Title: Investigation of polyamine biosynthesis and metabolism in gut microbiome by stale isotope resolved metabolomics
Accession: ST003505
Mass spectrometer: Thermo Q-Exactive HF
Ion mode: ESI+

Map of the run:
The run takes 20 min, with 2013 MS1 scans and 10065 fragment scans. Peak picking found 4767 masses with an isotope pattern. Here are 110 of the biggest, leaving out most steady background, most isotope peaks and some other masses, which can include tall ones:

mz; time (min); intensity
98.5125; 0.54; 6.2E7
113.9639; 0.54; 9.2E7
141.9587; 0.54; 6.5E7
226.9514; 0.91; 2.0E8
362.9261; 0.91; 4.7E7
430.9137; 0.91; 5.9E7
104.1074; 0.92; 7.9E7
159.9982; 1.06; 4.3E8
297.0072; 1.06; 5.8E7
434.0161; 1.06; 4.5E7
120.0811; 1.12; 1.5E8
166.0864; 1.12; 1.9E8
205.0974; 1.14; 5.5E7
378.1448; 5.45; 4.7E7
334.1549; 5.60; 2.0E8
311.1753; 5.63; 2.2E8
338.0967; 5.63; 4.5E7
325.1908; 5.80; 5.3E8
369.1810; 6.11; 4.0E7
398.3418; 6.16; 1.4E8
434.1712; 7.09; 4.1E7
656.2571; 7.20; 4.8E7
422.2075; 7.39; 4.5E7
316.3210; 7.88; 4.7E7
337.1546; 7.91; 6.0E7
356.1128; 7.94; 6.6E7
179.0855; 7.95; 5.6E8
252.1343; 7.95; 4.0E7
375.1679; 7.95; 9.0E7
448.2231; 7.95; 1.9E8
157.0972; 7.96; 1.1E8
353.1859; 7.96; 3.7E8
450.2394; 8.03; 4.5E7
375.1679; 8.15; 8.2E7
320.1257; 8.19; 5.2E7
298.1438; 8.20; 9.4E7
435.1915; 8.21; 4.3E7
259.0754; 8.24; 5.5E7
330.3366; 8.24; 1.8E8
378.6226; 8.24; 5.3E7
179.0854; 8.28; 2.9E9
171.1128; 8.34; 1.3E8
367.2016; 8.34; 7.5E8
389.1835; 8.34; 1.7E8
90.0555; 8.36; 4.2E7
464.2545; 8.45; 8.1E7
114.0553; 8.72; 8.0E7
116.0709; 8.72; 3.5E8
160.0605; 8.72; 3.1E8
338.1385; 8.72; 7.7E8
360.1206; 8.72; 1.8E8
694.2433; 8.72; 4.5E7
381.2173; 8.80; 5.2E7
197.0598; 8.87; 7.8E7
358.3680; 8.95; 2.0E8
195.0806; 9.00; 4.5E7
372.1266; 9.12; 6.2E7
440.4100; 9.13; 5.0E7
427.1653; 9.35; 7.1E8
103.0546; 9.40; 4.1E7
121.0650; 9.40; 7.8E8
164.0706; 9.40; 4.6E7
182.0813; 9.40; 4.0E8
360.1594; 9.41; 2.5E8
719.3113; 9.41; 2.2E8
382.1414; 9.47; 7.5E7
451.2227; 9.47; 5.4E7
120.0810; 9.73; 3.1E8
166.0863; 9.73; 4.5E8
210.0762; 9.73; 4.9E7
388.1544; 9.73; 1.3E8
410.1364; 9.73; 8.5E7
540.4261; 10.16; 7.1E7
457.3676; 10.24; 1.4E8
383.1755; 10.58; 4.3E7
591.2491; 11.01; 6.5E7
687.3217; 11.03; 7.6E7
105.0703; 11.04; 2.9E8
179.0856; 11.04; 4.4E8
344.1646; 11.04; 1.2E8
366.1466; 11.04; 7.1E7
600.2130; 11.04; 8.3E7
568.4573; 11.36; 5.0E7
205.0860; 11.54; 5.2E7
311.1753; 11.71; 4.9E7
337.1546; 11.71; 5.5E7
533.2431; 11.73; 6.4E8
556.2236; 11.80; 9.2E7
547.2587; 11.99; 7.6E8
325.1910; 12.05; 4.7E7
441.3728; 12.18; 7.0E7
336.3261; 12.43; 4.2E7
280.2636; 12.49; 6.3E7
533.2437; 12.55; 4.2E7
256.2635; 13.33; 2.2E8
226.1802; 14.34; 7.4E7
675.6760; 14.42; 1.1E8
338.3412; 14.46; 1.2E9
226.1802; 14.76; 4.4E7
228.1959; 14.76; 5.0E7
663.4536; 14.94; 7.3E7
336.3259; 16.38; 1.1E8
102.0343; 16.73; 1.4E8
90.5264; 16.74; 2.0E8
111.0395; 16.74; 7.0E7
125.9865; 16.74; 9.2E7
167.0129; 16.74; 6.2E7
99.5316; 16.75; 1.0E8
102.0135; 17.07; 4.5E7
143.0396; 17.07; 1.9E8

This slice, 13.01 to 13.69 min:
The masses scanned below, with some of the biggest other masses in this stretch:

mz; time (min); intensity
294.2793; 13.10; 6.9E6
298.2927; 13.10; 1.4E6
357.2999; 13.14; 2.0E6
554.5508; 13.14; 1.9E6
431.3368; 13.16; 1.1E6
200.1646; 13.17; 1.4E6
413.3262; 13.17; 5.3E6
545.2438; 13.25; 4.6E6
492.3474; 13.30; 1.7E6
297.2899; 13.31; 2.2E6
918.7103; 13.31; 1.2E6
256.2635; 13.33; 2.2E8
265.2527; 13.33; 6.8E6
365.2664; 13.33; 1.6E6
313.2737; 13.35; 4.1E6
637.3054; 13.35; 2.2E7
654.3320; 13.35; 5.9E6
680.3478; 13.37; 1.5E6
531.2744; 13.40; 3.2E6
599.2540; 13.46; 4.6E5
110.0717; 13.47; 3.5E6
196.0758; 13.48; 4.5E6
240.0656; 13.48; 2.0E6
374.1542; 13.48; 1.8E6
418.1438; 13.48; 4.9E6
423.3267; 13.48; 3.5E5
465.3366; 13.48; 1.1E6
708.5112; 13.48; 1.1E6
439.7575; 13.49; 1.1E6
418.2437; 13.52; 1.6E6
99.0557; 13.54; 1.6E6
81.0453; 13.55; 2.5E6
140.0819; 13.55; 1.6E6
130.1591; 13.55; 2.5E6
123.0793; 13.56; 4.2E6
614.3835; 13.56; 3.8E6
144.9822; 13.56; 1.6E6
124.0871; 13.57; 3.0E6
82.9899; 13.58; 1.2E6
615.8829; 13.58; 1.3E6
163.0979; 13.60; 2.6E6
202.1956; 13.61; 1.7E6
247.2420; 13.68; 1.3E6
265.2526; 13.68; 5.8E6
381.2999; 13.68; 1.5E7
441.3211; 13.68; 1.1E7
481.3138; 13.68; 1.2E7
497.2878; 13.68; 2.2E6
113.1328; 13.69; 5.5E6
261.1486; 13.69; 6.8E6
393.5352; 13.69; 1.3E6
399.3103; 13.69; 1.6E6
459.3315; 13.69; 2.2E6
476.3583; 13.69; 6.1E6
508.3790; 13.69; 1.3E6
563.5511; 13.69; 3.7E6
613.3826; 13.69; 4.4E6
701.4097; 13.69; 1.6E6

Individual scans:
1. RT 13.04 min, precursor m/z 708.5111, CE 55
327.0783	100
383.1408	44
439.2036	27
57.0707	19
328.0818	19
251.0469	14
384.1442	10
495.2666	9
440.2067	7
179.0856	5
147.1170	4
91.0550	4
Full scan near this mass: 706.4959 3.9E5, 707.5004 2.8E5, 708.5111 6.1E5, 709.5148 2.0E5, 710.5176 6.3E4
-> Tentative composition C44H71NO4P+.

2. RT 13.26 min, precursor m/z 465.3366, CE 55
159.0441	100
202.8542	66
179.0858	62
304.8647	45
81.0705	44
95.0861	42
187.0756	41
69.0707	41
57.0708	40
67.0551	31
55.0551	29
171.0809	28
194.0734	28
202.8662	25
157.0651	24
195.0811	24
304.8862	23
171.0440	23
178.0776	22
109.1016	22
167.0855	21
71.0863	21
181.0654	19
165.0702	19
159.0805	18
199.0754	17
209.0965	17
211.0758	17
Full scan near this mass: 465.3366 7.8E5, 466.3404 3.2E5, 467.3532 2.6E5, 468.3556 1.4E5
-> Tentative composition C31H45O3+.
Assigned peaks:
- 55.0551 C4H7+
- 57.0708 C4H9+
- 67.0551 C5H7+
- 69.0707 C5H9+
- 71.0863 C5H11+
- 81.0705 C6H9+
- 95.0861 C7H11+
- 109.1016 C8H13+
- 157.0651 C11H9O+
- 159.0441 C10H7O2+
- 159.0805 C11H11O+
- 165.0702 C13H9+
- 167.0855 C13H11+
- 171.0440 C11H7O2+
- 171.0809 C12H11O+
- 178.0776 C14H10+•
- 179.0858 C14H11+
- 181.0654 C13H9O+
- 187.0756 C12H11O2+
- 194.0734 C14H10O+•
- 195.0811 C14H11O+
- 199.0754 C13H11O2+
- 209.0965 C15H13O+
- 211.0758 C14H11O2+

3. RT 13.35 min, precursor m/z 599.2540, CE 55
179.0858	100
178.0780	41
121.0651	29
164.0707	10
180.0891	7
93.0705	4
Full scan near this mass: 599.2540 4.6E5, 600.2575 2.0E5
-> Tentative composition C38H35N2O5+.
Assigned peaks:
- 93.0705 C7H9+
- 121.0651 C8H9O+
- 164.0707 C9H10NO2+
- 178.0780 C14H10+•
- 179.0858 C14H11+
Candidates for C38H31NO5 [M+NH4]+, with the chance of each:
- O=C(NCCc1ccc(OC(=O)OCC2c3ccccc3-c3ccccc32)cc1)OCC1c2ccccc2-c2ccccc21 (in silico) 13%
- not listed 87%

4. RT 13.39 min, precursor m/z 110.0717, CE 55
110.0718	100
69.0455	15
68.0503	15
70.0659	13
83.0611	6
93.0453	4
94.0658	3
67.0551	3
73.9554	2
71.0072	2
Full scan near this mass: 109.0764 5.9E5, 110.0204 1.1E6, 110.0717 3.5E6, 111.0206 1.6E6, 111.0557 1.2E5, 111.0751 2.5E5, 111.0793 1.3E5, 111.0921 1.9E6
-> The ion is C5H8N3+.
Assigned peaks:
- 68.0503 C4H6N+
- 69.0455 C3H5N2+
- 70.0659 C4H8N+
- 83.0611 C4H7N2+
- 93.0453 C5H5N2+
- 110.0718 precursor

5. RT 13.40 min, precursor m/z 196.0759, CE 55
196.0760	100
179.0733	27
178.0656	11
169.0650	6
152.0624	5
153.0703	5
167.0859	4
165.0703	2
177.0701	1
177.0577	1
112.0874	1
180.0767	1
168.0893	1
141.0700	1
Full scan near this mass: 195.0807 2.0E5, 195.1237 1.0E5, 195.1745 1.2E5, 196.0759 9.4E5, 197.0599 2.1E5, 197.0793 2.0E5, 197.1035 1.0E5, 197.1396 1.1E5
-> C13H10NO+; most likely C13H9NO as [M+H]+. No structure assigned.
Assigned peaks:
- 141.0700 C11H9+
- 152.0624 C12H8+•
- 153.0703 C12H9+
- 169.0650 C12H9O+
- 178.0656 C13H8N+
- 179.0733 C13H9N+•
- 196.0760 precursor
Candidates for C13H9NO [M+H]+, with the chance of each:
- N-fluoren-9-ylidenehydroxylamine, ON=C1c2ccccc2-c2ccccc21 30%
- 5-oxidophenanthridin-5-ium, [O-][n+]1cc2ccccc2c2ccccc21 3%
- not listed 67%

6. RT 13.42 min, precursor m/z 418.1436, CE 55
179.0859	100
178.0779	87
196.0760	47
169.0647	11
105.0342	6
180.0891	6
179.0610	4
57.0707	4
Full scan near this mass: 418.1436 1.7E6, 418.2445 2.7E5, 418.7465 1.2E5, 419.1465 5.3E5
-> C28H20NO3+; most likely C28H19NO3 as [M+H]+. No structure assigned.
Assigned peaks:
- 105.0342 C7H5O+
- 169.0647 C12H9O+
- 178.0779 C14H10+•
- 179.0859 C14H11+
- 196.0760 C13H10NO+

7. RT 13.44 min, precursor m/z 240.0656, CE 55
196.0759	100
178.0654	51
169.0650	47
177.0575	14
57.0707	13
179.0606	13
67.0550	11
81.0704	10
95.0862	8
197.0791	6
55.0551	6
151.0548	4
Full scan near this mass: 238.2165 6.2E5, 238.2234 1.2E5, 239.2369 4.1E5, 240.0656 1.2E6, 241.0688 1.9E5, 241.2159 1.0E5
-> C14H10NO3+; most likely C14H9NO3 as [M+H]+. No structure assigned.
Assigned peaks:
- 151.0548 C12H7+
- 169.0650 C12H9O+
- 177.0575 C13H7N+•
- 178.0654 C13H8N+
- 196.0759 C13H10NO+
Candidates for C14H9NO3 [M+H]+, with the chance of each:
- O=C(O)n1c(=O)c2ccccc2c2ccccc21 (in silico) 10%
- phenanthridin-6-yl hydrogen carbonate, O=C(O)Oc1nc2ccccc2c2ccccc12 3%
- not listed 87%

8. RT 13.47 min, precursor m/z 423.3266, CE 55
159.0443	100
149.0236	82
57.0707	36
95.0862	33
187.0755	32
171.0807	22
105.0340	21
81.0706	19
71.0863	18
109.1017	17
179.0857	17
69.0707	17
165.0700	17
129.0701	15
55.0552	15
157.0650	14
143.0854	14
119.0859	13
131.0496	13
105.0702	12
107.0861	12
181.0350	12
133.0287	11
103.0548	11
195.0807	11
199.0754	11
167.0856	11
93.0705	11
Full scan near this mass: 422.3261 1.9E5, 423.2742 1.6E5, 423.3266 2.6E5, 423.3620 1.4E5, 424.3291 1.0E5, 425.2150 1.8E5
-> Tentative composition C29H43O2+. The call may need more than this one scan. The spectrum may be mixed.
Assigned peaks:
- 55.0552 C4H7+
- 57.0707 C4H9+
- 69.0707 C5H9+
- 71.0863 C5H11+
- 81.0706 C6H9+
- 93.0705 C7H9+
- 95.0862 C7H11+
- 103.0548 C8H7+
- 105.0340 C7H5O+
- 105.0702 C8H9+
- 107.0861 C8H11+
- 109.1017 C8H13+
- 119.0859 C9H11+
- 129.0701 C10H9+
- 131.0496 C9H7O+
- 133.0287 C8H5O2+
- 143.0854 C11H11+
- 157.0650 C11H9O+
- 159.0443 C10H7O2+
- 165.0700 C13H9+
- 167.0856 C13H11+
- 171.0807 C12H11O+
- 179.0857 C14H11+
- 187.0755 C12H11O2+
- 195.0807 C14H11O+
- 199.0754 C13H11O2+

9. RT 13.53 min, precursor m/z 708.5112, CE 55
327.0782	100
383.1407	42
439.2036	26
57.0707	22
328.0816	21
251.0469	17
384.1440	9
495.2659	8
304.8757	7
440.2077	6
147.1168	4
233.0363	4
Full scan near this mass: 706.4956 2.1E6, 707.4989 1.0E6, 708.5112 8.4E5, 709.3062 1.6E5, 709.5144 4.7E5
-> Tentative composition C44H71NO4P+.

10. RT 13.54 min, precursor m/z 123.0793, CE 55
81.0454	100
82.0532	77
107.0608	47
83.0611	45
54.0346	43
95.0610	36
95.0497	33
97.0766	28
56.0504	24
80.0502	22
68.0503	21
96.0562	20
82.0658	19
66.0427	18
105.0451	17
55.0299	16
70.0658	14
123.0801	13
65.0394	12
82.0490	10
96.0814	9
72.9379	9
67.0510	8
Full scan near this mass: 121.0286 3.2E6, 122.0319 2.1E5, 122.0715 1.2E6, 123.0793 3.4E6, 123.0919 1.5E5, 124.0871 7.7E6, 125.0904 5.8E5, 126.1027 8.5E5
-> Small ions: 107.0608 C6H7N2+, 96.0562 C4H6N3+, 95.0610 C5H7N2+, 95.0497 C6H7O+, 83.0611 C4H7N2+, 82.0658 C5H8N+, 81.0454 C4H5N2+, 80.0502 C5H6N+, 70.0658 C4H8N+.

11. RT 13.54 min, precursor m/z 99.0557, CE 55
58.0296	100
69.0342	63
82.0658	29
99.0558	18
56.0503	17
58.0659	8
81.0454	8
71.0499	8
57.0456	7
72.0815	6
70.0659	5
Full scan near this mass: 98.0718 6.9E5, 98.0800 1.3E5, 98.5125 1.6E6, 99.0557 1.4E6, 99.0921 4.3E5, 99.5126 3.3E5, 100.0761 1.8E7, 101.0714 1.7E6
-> Tentative composition C4H7N2O+. The spectrum may be mixed.
Assigned peaks:
- 56.0503 C3H6N+
- 57.0456 C2H5N2+
- 58.0296 C2H4NO+
- 81.0454 C4H5N2+
- 99.0558 precursor

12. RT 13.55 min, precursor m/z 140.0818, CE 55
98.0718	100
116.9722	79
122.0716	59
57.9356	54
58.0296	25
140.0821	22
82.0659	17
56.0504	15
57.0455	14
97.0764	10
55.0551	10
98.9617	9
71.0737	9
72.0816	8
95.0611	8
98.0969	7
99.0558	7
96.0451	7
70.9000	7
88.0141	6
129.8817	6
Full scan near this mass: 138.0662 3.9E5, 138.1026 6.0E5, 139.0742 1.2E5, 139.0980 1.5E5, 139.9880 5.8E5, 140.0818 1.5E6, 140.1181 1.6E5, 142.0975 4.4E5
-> C6H10N3O+; most likely C6H9N3O as [M+H]+. No structure assigned. Class: Organonitrogen compounds.
Assigned peaks:
- 55.0551 C4H7+
- 56.0504 C3H6N+
- 57.0455 C2H5N2+
- 58.0296 C2H4NO+
- 72.0816 C4H10N+
- 82.0659 C5H8N+
- 95.0611 C5H7N2+
- 96.0451 C5H6NO+
- 97.0764 C5H9N2+
- 98.0718 C4H8N3+
- 99.0558 C4H7N2O+
- 122.0716 C6H8N3+
- 140.0821 precursor

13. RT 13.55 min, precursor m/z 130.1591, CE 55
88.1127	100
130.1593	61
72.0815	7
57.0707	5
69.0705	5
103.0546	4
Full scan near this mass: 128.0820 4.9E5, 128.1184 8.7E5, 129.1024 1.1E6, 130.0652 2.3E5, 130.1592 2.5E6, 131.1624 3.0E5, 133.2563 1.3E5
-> The ion is C8H20N+. Class: Organonitrogen compounds.
Assigned peaks:
- 57.0707 C4H9+
- 69.0705 C5H9+
- 72.0815 C4H10N+
- 88.1127 C5H14N+
- 130.1593 precursor

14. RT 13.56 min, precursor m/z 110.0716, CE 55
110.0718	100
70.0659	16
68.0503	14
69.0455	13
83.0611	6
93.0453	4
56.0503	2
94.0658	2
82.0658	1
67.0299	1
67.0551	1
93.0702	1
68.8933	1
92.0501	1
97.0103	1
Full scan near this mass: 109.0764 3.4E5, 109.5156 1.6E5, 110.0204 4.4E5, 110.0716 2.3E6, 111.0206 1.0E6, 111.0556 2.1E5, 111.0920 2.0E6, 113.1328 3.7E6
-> The ion is C5H8N3+.
Assigned peaks:
- 56.0503 C3H6N+
- 67.0299 C3H3N2+
- 68.0503 C4H6N+
- 69.0455 C3H5N2+
- 70.0659 C4H8N+
- 83.0611 C4H7N2+
- 93.0453 C5H5N2+
- 110.0718 precursor

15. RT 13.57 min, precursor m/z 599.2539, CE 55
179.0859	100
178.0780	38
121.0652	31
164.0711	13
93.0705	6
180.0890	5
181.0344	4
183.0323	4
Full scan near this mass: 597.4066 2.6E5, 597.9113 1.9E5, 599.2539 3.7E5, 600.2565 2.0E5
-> Tentative composition C38H35N2O5+.
Assigned peaks:
- 93.0705 C7H9+
- 121.0652 C8H9O+
- 164.0711 C9H10NO2+
- 178.0780 C14H10+•
- 179.0859 C14H11+
Candidates for C38H31NO5 [M+NH4]+, with the chance of each:
- O=C(NCCc1ccc(OC(=O)OCC2c3ccccc3-c3ccccc32)cc1)OCC1c2ccccc2-c2ccccc21 (in silico) 13%
- not listed 87%

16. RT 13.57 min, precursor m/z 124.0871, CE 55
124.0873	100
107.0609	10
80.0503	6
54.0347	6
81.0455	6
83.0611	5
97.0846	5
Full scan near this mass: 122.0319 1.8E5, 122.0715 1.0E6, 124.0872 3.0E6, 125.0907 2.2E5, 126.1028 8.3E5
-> The ion is C6H10N3+.
Assigned peaks:
- 54.0347 C3H4N+
- 80.0503 C5H6N+
- 81.0455 C4H5N2+
- 83.0611 C4H7N2+
- 107.0609 C6H7N2+
- 124.0873 precursor

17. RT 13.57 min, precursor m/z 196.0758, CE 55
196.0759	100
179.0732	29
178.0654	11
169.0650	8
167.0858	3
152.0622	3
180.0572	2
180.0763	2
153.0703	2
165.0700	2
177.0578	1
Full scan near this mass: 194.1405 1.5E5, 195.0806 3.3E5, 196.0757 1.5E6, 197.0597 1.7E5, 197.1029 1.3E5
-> Appears at about the same time as scan 6, whose fragments include this mass, so it may be a piece formed before the scan. Going by this scan only: C13H10NO+; most likely C13H9NO as [M+H]+. No structure assigned.
Assigned peaks:
- 153.0703 C12H9+
- 169.0650 C12H9O+
- 178.0654 C13H8N+
- 179.0732 C13H9N+•
- 196.0759 precursor
Candidates for C13H9NO [M+H]+, with the chance of each:
- N-fluoren-9-ylidenehydroxylamine, ON=C1c2ccccc2-c2ccccc21 49%
- 5-oxidophenanthridin-5-ium, [O-][n+]1cc2ccccc2c2ccccc21 3%
- not listed 48%

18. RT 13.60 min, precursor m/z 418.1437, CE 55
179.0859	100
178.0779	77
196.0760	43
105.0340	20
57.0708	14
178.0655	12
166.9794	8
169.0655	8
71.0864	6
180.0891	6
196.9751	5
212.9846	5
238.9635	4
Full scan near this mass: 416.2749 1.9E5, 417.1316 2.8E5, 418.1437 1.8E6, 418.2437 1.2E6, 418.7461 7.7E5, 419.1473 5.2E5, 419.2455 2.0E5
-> C28H20NO3+; most likely C28H19NO3 as [M+H]+. No structure assigned. The spectrum may be mixed.
Assigned peaks:
- 105.0340 C7H5O+
- 169.0655 C12H9O+
- 178.0655 C13H8N+
- 178.0779 C14H10+•
- 179.0859 C14H11+
- 196.0760 C13H10NO+

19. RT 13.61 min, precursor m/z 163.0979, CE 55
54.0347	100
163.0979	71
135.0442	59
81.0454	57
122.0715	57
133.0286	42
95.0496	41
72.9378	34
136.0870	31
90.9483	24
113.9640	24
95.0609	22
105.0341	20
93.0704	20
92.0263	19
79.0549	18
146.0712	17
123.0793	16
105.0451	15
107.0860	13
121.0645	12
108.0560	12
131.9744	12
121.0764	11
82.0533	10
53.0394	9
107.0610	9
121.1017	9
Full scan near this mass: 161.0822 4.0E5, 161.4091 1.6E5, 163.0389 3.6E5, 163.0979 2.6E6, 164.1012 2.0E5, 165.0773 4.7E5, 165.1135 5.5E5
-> The ion is C8H11N4+.
Assigned peaks:
- 53.0394 C4H5+
- 54.0347 C3H4N+
- 79.0549 C6H7+
- 81.0454 C4H5N2+
- 95.0609 C5H7N2+
- 105.0451 C6H5N2+
- 107.0610 C6H7N2+
- 108.0560 C5H6N3+
- 121.0645 C6H7N3+•
- 121.0764 C7H9N2+
- 122.0715 C6H8N3+
- 123.0793 C6H9N3+•
- 136.0870 C7H10N3+
- 146.0712 C8H8N3+
- 163.0979 precursor

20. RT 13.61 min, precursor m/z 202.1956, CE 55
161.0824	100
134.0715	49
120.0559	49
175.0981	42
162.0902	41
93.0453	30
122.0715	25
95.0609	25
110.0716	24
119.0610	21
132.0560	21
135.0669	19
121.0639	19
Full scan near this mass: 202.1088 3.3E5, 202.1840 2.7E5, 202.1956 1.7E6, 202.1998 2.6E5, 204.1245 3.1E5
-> No confident match or formula.

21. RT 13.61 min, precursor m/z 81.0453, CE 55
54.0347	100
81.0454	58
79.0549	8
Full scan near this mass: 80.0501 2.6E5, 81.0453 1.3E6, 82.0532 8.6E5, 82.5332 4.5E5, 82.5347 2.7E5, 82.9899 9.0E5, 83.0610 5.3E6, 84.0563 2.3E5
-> Mass differences fit HCN to 54.0347.

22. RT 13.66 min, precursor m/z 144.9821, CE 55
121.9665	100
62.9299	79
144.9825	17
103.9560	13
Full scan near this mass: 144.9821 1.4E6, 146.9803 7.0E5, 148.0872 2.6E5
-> Reads as inorganic or metal-containing ion.

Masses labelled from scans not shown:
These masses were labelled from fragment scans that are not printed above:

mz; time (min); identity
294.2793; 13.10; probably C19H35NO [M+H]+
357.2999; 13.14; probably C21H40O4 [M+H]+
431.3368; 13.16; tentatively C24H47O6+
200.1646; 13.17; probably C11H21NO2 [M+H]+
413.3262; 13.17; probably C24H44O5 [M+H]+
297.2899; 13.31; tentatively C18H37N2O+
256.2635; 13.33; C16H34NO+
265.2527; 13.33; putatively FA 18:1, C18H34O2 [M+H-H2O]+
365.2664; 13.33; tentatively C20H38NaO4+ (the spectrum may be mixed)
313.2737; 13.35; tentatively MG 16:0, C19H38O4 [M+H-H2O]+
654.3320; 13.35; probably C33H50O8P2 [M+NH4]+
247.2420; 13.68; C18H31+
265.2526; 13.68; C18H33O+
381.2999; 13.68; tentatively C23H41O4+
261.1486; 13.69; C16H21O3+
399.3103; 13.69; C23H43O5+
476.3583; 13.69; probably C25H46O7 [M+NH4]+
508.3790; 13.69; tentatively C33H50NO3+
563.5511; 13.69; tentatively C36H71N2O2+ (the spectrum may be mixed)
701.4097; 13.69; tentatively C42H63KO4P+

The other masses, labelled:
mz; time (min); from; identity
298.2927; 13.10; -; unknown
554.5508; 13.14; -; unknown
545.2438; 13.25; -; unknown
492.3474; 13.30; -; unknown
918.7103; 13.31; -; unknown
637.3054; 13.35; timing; probably [M+H]+ of the molecule that gives 654.3320 (C33H50O8P2)
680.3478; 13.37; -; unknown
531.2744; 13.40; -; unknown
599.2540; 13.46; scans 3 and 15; tentatively C38H35N2O5+
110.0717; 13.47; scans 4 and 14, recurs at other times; C5H8N3+ (perhaps background, or a peak's tail)
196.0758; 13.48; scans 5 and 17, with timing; C13H10NO+, probably an in-source fragment of the molecule that gives 418.1438 (C28H19NO3)
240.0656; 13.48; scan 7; probably C14H9NO3 [M+H]+
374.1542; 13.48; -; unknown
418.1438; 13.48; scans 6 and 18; probably C28H19NO3 [M+H]+
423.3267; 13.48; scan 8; tentatively C29H43O2+ (the spectrum may be mixed)
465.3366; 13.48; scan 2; tentatively C31H45O3+
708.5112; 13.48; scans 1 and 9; tentatively C44H71NO4P+
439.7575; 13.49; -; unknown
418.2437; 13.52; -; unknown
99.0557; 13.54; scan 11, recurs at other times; tentatively C4H7N2O+ (the spectrum may be mixed) (perhaps background, or a peak's tail)
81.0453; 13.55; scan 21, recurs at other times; unknown (perhaps background, or a peak's tail)
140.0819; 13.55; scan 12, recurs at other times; probably C6H9N3O [M+H]+ (perhaps background, or a peak's tail)
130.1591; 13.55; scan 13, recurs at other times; C8H20N+ (perhaps background, or a peak's tail)
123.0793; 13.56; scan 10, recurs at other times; unknown (perhaps background, or a peak's tail)
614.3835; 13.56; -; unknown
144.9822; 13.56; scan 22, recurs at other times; probably an inorganic or metal-containing ion (perhaps background, or a peak's tail)
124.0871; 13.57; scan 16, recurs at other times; C6H10N3+ (perhaps background, or a peak's tail)
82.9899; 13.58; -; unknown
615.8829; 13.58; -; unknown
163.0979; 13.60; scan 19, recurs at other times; C8H11N4+ (perhaps background, or a peak's tail)
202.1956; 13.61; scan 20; unknown
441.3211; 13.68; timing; probably [M+H-H2O]+ of the molecule that gives 476.3583 (C25H46O7)
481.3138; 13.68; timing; probably [M+Na]+ of the molecule that gives 476.3583 (C25H46O7)
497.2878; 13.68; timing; probably [M+K]+ of the molecule that gives 476.3583 (C25H46O7)
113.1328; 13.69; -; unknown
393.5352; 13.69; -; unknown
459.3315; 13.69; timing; probably [M+H]+ of the molecule that gives 476.3583 (C25H46O7)
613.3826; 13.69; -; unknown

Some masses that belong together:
- At 13.35 min, 2 masses probably come from one molecule, C33H50O8P2: 654.3320 [M+NH4]+ and 637.3054 [M+H]+.
- At 13.48 min, 2 masses probably come from one molecule, C28H19NO3: 418.1438 [M+H]+ and 196.0758 fragment.
- At 13.69 min, 5 masses probably come from one molecule, C25H46O7: 476.3583 [M+NH4]+, 459.3315 [M+H]+, 481.3138 [M+Na]+, 497.2878 [M+K]+ and 441.3211 [M+H-H2O]+.